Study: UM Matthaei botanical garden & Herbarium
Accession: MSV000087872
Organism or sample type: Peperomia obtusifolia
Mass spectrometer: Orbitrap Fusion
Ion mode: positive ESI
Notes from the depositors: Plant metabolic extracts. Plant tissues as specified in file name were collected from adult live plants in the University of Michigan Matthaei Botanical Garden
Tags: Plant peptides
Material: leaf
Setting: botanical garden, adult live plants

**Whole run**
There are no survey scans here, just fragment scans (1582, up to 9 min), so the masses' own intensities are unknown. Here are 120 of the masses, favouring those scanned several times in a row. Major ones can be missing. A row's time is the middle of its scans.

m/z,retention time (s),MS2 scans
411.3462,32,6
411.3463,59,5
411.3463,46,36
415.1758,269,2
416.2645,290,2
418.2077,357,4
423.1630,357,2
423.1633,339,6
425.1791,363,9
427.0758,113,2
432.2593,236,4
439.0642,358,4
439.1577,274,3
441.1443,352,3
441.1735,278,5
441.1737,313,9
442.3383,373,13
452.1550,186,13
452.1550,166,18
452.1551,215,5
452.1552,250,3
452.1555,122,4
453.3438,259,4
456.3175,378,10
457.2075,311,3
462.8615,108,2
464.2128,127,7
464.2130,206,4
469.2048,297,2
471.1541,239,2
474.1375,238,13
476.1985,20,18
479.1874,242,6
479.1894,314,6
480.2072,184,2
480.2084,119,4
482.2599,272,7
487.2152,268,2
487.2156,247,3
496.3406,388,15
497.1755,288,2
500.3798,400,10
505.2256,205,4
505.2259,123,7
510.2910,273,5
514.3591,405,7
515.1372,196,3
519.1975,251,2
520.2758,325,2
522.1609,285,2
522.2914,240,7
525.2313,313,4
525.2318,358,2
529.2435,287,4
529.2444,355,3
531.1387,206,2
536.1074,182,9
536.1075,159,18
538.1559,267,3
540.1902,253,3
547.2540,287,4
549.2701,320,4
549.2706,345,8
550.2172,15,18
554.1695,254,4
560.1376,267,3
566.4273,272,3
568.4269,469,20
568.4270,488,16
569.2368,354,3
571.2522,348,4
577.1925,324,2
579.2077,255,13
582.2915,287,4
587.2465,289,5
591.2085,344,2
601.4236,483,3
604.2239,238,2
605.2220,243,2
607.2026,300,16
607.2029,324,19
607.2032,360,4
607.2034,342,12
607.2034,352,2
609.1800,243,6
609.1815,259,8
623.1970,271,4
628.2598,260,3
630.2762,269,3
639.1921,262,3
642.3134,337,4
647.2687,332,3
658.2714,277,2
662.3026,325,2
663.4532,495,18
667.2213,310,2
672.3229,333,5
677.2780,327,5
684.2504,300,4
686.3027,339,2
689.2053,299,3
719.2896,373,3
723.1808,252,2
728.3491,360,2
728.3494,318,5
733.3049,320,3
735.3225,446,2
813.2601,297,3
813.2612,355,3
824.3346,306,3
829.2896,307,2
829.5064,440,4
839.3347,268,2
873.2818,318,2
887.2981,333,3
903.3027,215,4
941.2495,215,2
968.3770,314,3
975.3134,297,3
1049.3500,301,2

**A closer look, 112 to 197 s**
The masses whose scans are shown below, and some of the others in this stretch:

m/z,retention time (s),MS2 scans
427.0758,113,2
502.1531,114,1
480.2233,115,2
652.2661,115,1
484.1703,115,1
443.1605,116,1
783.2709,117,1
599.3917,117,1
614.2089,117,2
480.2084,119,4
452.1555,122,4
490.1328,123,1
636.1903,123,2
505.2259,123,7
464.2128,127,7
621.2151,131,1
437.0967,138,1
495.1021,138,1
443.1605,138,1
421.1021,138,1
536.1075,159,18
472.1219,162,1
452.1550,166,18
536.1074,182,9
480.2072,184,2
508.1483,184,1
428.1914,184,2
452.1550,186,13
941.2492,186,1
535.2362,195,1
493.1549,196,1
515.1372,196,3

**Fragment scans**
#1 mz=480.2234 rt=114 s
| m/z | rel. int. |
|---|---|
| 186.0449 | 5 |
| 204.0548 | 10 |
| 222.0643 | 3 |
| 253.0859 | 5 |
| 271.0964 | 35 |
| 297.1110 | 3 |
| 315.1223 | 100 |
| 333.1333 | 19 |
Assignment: Best ion formula, uncertain: C24H34NO9+. Estimated probability 0.80.
Peak formulas, by exact mass: m/z 253.0859 C16H13O3+ | m/z 271.0964 C16H15O4+ | m/z 315.1223 C18H19O5+ | m/z 333.1333 C18H21O6+

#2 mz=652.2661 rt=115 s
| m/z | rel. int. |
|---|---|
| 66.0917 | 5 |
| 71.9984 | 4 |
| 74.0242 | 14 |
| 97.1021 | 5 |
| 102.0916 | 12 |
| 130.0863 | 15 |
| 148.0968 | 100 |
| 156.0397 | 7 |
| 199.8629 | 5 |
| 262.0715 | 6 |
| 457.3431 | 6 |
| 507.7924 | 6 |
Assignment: Fragments with one fitting formula: 148.0968 C6H14NO3+, 130.0863 C6H12NO2+, 102.0916 C5H12NO+, 74.0242 C2H4NO2+. Formula candidates: C32H43N3NaO8S+, score 0.14. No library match.

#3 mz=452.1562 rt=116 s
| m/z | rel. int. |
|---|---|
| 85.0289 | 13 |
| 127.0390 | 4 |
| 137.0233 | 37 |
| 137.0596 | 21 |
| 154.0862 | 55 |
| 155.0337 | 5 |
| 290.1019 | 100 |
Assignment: Likely formula C21H25NO10 ([M+H]+, ion C21H26NO10+). Estimated probability 0.99. Likely class: Organooxygen compounds.
Peak formulas, by exact mass: m/z 85.0289 C4H5O2+ | m/z 137.0233 C7H5O3+ | m/z 137.0596 C8H9O2+ | m/z 154.0862 C8H12NO2+ | m/z 155.0337 C7H7O4+ | m/z 290.1019 C15H16NO5+

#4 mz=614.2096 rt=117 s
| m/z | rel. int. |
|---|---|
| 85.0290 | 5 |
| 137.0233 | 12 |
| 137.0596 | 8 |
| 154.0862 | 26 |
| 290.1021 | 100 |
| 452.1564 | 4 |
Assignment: Likely formula C27H35NO15 ([M+H]+, ion C27H36NO15+). Estimated probability 0.98.
Peak formulas, by exact mass: m/z 85.0290 C4H5O2+ | m/z 137.0233 C7H5O3+ | m/z 137.0596 C8H9O2+ | m/z 154.0862 C8H12NO2+ | m/z 290.1021 C15H16NO5+ | m/z 452.1564 C21H26NO10+

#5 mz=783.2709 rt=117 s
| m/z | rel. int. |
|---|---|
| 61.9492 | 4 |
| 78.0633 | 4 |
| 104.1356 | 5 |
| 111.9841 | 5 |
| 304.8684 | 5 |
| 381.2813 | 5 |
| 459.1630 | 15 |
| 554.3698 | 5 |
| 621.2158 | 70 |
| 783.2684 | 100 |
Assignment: Neutral losses: C6H10O5 to 621.2158, C12H20O10 to 459.1630. No confident formula. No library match.

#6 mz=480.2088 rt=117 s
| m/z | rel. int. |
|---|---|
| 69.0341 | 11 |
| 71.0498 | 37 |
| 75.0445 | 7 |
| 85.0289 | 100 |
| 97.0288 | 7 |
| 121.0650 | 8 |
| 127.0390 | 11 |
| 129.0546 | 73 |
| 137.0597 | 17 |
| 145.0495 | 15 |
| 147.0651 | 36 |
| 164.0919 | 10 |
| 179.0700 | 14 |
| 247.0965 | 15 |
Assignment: [M+NH4]+ of Verbasoside (C20H30O12); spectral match. CC1OC(OC2C(O)C(CO)OC(OCCc3ccc(O)c(O)c3)C2O)C(O)C(O)C1O Stereochemistry is not determined.
Peak formulas, by exact mass: m/z 69.0341 C4H5O+ | m/z 71.0498 C4H7O+ | m/z 75.0445 C3H7O2+ | m/z 85.0289 C4H5O2+ | m/z 97.0288 C5H5O2+ | m/z 127.0390 C6H7O3+ | m/z 129.0546 C6H9O3+ | m/z 137.0597 C8H9O2+ | m/z 145.0495 C6H9O4+ | m/z 147.0651 C6H11O4+ | m/z 179.0700 C10H11O3+ | m/z 247.0965 C14H15O4+

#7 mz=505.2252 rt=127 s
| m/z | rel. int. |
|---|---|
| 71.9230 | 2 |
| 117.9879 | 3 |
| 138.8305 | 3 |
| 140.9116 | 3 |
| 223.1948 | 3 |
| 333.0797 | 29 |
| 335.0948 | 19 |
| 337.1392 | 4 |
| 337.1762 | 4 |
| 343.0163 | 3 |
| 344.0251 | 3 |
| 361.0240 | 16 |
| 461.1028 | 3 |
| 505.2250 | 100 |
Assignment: The ion is C21H38NaO12+. A better scan would help confirm this. Estimated probability 0.95.
Peak formulas, by exact mass: m/z 333.0797 C11H18NaO10+ | m/z 335.0948 C11H20NaO10+ | m/z 505.2250 C21H38NaO12+ (precursor)

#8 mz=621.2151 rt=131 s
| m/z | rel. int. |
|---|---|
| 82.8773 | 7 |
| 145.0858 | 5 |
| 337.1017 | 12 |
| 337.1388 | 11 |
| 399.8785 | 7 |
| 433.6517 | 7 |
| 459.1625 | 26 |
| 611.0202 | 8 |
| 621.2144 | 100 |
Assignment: Best ion formula, uncertain: C28H38NaO14+. Estimated probability 0.80.
Peak formulas, by exact mass: m/z 145.0858 C7H13O3+ | m/z 459.1625 C22H28NaO9+ | m/z 621.2144 C28H38NaO14+ (precursor)

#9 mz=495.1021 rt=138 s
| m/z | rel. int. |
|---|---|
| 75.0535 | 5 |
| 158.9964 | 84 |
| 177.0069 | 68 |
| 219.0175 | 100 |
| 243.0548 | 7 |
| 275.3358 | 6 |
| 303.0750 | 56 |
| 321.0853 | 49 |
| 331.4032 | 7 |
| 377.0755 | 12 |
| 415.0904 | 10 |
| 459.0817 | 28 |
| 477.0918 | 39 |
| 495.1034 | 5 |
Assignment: C17H16FN8O9+ fits the precursor's mass; [M+H]+ of C17H15FN8O9. Structure not assigned.
Peak formulas, by exact mass: m/z 158.9964 C5H2FNO4+• | m/z 177.0069 C5H4FNO5+• | m/z 459.0817 C17H12FN8O7+ | m/z 477.0918 C17H14FN8O8+ | m/z 495.1034 C17H16FN8O9+ (precursor)

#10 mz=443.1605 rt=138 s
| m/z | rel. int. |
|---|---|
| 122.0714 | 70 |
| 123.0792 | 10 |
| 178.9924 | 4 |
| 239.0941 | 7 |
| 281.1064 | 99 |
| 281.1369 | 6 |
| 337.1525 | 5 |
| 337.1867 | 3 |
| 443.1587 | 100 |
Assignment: Best ion formula, uncertain: C18H27N4O7S+. Estimated probability 0.67.
Possible structures for C18H26N4O7S [M+H]+ (probability): Cc1ncc(Cn2c(C)c(CCOC3OC(CO)C(O)C(O)C3O)sc2=O)c(N)n1 (in silico) 17% | other 83%
Peak formulas, by exact mass: m/z 122.0714 C6H8N3+ | m/z 123.0792 C6H9N3+• | m/z 239.0941 C9H19O5S+ | m/z 281.1064 C12H17N4O2S+ | m/z 443.1587 C18H27N4O7S+ (precursor)

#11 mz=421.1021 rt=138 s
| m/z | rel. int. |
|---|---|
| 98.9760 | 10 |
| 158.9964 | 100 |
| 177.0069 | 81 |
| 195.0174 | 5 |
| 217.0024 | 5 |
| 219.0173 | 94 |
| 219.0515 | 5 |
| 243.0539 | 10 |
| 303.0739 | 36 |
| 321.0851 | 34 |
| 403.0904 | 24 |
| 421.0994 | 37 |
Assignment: Neutral losses: H2O to 403.0904. Formula candidates: C14H21N4O9S+, score 0.28. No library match.

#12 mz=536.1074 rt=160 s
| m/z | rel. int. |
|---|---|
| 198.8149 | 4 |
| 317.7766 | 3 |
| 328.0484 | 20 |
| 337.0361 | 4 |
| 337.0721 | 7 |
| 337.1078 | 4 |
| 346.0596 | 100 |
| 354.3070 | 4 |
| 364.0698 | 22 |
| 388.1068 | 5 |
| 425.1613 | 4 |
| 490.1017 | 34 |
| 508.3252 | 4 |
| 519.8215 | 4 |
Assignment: Neutral losses: CH2O2 to 490.1017. Formula candidates: C26H24ClNNaO8+, score 0.14. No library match.

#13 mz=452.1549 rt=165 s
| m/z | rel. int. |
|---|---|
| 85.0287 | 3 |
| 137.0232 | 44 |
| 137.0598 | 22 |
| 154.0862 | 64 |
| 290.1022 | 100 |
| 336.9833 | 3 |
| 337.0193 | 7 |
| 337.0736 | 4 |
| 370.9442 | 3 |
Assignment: The ion is C21H26NO10+. Estimated probability 1.00.
Peak formulas, by exact mass: m/z 137.0232 C7H5O3+ | m/z 137.0598 C8H9O2+ | m/z 154.0862 C8H12NO2+ | m/z 290.1022 C15H16NO5+ | m/z 337.0193 C14H9O10+

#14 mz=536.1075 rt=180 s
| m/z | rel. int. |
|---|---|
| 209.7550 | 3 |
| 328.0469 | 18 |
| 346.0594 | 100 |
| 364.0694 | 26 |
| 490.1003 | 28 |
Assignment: Formula only (level 4): ion C20H26NO14S+; adduct uncertain.
Peak formulas, by exact mass: m/z 328.0469 C13H14NO7S+ | m/z 346.0594 C13H16NO8S+ | m/z 364.0694 C13H18NO9S+ | m/z 490.1003 C19H24NO12S+

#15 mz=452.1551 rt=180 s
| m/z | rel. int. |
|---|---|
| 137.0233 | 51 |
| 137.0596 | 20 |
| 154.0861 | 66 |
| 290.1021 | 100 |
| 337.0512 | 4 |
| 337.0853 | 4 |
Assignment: The ion is C21H26NO10+. Estimated probability 1.00.
Peak formulas, by exact mass: m/z 137.0233 C7H5O3+ | m/z 137.0596 C8H9O2+ | m/z 154.0861 C8H12NO2+ | m/z 290.1021 C15H16NO5+

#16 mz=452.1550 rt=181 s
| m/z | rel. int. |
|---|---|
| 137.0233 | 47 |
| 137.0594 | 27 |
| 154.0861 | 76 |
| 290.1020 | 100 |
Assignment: The ion is C21H26NO10+. Estimated probability 1.00. Likely class: Organooxygen compounds.
Peak formulas, by exact mass: m/z 137.0233 C7H5O3+ | m/z 137.0594 C8H9O2+ | m/z 154.0861 C8H12NO2+ | m/z 290.1020 C15H16NO5+

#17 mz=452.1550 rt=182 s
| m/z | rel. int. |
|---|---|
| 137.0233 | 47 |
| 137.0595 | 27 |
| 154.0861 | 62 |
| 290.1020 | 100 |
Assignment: The ion is C21H26NO10+. Estimated probability 1.00. Likely class: Organooxygen compounds.
Peak formulas, by exact mass: m/z 137.0233 C7H5O3+ | m/z 137.0595 C8H9O2+ | m/z 154.0861 C8H12NO2+ | m/z 290.1020 C15H16NO5+

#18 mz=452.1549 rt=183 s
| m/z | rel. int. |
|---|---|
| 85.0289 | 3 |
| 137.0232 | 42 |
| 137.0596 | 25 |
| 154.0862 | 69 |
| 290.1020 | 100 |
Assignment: The ion is C21H26NO10+. Estimated probability 1.00.
Peak formulas, by exact mass: m/z 137.0232 C7H5O3+ | m/z 137.0596 C8H9O2+ | m/z 154.0862 C8H12NO2+ | m/z 290.1020 C15H16NO5+

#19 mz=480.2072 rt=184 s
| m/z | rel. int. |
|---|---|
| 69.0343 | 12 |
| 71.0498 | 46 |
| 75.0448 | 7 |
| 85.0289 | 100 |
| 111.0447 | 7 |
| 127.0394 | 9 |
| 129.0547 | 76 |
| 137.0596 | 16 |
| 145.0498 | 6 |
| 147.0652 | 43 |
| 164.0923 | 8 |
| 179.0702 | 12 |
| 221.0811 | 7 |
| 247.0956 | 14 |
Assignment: Likely formula C20H30O12 ([M+NH4]+, ion C20H34NO12+). Estimated probability 0.96.
Possible structures for C20H30O12 [M+NH4]+ (probability): COc1ccc(OC2OC(COC3OC(C)C(O)C(O)C3O)C(O)C(O)C2O)cc1OC 11% | COc1ccc(OC2OC(CO)C(O)C(O)C2OC2OC(C)C(O)C(O)C2O)cc1OC (in silico) 7% | COc1ccc(OC2OC(COC3OC(C)C(O)C(O)C3O)C(O)C(O)C2O)c(OC)c1 (in silico) 3% | other 79%
Peak formulas, by exact mass: m/z 69.0343 C4H5O+ | m/z 71.0498 C4H7O+ | m/z 75.0448 C3H7O2+ | m/z 85.0289 C4H5O2+ | m/z 111.0447 C6H7O2+ | m/z 127.0394 C6H7O3+ | m/z 129.0547 C6H9O3+ | m/z 137.0596 C8H9O2+ | m/z 145.0498 C6H9O4+ | m/z 147.0652 C6H11O4+ | m/z 164.0923 C6H14NO4+ | m/z 179.0702 C10H11O3+ | m/z 221.0811 C12H13O4+ | m/z 247.0956 C14H15O4+

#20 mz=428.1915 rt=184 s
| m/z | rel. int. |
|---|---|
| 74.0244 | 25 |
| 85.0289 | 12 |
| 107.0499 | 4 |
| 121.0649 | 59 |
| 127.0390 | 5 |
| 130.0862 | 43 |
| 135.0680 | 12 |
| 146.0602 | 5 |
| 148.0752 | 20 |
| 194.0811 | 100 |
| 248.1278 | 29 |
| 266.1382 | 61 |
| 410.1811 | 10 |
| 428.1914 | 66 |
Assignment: Best ion formula, uncertain: C20H30NO9+. Estimated probability 0.58.
Peak formulas, by exact mass: m/z 74.0244 C2H4NO2+ | m/z 85.0289 C4H5O2+ | m/z 107.0499 C7H7O+ | m/z 121.0649 C8H9O+ | m/z 127.0390 C6H7O3+ | m/z 130.0862 C6H12NO2+ | m/z 135.0680 C8H9NO+• | m/z 146.0602 C9H8NO+ | m/z 148.0752 C9H10NO+ | m/z 194.0811 C10H12NO3+ | m/z 248.1278 C14H18NO3+ | m/z 266.1382 C14H20NO4+ | m/z 410.1811 C20H28NO8+ | m/z 428.1914 C20H30NO9+ (precursor)

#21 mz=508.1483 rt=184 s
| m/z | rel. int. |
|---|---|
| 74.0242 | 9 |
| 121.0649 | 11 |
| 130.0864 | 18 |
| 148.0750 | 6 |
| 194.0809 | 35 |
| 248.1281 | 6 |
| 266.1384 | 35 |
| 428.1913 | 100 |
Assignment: Neutral losses: SO3 to 428.1913. Fragments with one fitting formula: 130.0864 C6H12NO2+, 121.0649 C8H9O+, 74.0242 C2H4NO2+. Formula candidates: C20H30NO12S+, score 0.26; C20H32NO10P2+, score 0.09. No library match.

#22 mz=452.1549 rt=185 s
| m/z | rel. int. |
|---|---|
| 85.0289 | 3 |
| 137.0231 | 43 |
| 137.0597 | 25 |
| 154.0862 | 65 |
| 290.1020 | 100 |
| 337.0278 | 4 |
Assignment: The ion is C21H26NO10+. Estimated probability 1.00.
Peak formulas, by exact mass: m/z 137.0231 C7H5O3+ | m/z 137.0597 C8H9O2+ | m/z 154.0862 C8H12NO2+ | m/z 290.1020 C15H16NO5+

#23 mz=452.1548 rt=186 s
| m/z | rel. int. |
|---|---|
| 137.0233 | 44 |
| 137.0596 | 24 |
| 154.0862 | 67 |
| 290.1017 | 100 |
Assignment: The ion is C21H26NO10+. Estimated probability 1.00.
Peak formulas, by exact mass: m/z 137.0233 C7H5O3+ | m/z 137.0596 C8H9O2+ | m/z 154.0862 C8H12NO2+ | m/z 290.1017 C15H16NO5+

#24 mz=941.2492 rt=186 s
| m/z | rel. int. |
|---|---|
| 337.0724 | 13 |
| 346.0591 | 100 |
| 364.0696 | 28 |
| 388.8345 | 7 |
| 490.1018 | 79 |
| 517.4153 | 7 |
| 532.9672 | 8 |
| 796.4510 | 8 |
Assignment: Best ion formula, uncertain: C39H50NaO25+. A better scan would help confirm this. Estimated probability 0.67.
Possible structures for C39H50O25 [M+Na]+ (probability): CC1OC(OCC2OC(Oc3c(-c4ccc(O)c(O)c4)oc4cc(OC5OC(CO)C(O)C(O)C5O)cc(O)c4c3=O)C(OC3OC(C)C(O)C(O)C3O)C(O)C2O)C(O)C(O)C1O 10% | other 90%

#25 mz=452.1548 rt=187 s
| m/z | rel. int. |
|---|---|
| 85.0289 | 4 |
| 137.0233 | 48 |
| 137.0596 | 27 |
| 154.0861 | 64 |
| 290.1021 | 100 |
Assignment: The ion is C21H26NO10+. Estimated probability 1.00.
Peak formulas, by exact mass: m/z 137.0233 C7H5O3+ | m/z 137.0596 C8H9O2+ | m/z 154.0861 C8H12NO2+ | m/z 290.1021 C15H16NO5+

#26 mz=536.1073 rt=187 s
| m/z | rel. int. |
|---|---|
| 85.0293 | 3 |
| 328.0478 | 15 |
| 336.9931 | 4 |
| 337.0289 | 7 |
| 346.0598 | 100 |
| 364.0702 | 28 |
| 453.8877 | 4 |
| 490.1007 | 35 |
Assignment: Neutral losses: CH2O2 to 490.1007. Formula candidates: C27H19N3NaO8+, score 0.12. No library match.

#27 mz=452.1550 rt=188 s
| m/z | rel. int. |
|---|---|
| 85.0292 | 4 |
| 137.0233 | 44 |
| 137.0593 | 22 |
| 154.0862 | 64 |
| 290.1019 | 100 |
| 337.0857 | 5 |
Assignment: The ion is C21H26NO10+. Estimated probability 1.00.
Peak formulas, by exact mass: m/z 137.0233 C7H5O3+ | m/z 137.0593 C8H9O2+ | m/z 154.0862 C8H12NO2+ | m/z 290.1019 C15H16NO5+

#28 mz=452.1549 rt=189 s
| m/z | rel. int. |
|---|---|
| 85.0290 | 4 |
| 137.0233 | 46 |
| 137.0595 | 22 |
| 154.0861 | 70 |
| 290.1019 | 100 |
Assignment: The ion is C21H26NO10+. Estimated probability 1.00. Likely class: Organooxygen compounds.
Peak formulas, by exact mass: m/z 137.0233 C7H5O3+ | m/z 137.0595 C8H9O2+ | m/z 154.0861 C8H12NO2+ | m/z 290.1019 C15H16NO5+

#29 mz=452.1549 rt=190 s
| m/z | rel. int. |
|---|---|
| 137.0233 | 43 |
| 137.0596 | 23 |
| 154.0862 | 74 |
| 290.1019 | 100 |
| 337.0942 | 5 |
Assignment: The ion is C21H26NO10+. Estimated probability 1.00.
Peak formulas, by exact mass: m/z 137.0233 C7H5O3+ | m/z 137.0596 C8H9O2+ | m/z 154.0862 C8H12NO2+ | m/z 290.1019 C15H16NO5+

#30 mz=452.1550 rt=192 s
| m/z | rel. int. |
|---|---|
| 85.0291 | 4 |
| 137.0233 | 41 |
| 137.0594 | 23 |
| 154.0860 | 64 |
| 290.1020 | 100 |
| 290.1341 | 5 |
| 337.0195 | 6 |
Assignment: The ion is C21H26NO10+. Estimated probability 1.00.
Peak formulas, by exact mass: m/z 137.0233 C7H5O3+ | m/z 137.0594 C8H9O2+ | m/z 154.0860 C8H12NO2+ | m/z 290.1020 C15H16NO5+ | m/z 337.0195 C14H9O10+

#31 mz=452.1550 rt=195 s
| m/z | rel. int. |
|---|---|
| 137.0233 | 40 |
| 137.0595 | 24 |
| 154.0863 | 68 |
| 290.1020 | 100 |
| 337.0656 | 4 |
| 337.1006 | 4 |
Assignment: The ion is C21H26NO10+. Estimated probability 1.00.
Peak formulas, by exact mass: m/z 137.0233 C7H5O3+ | m/z 137.0595 C8H9O2+ | m/z 154.0863 C8H12NO2+ | m/z 290.1020 C15H16NO5+

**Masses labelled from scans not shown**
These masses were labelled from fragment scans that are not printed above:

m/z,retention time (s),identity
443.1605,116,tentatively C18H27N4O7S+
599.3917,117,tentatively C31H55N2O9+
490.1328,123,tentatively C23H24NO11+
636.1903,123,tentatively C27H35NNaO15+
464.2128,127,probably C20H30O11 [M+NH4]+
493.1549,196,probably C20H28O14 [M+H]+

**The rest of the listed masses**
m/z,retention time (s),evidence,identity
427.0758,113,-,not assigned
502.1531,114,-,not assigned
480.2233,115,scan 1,tentatively C24H34NO9+
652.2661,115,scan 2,not assigned
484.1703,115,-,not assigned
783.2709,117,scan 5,not assigned
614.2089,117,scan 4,probably C27H35NO15 [M+H]+
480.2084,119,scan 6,"putatively Verbasoside or an isomer, C20H30O12 [M+NH4]+"
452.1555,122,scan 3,probably C21H25NO10 [M+H]+
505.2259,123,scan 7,probably C21H38NaO12+
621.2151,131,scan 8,tentatively C28H38NaO14+
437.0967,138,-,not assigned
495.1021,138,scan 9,probably C17H15FN8O9 [M+H]+
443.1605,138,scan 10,tentatively C18H27N4O7S+
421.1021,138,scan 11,not assigned
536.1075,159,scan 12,not assigned
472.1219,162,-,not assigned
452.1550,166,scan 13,C21H26NO10+
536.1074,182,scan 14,C20H26NO14S+
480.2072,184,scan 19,probably C20H30O12 [M+NH4]+
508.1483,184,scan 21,not assigned
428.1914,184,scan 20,tentatively C20H30NO9+
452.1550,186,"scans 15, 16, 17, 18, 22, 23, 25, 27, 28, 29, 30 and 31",C21H26NO10+
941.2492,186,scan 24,tentatively C39H50NaO25+
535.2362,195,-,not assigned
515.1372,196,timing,probably [M+Na]+ of the molecule that gives 493.1549 (C20H28O14)

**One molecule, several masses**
- At 196 s, 2 masses probably come from one molecule, C20H28O14: 493.1549 [M+H]+ and 515.1372 [M+Na]+.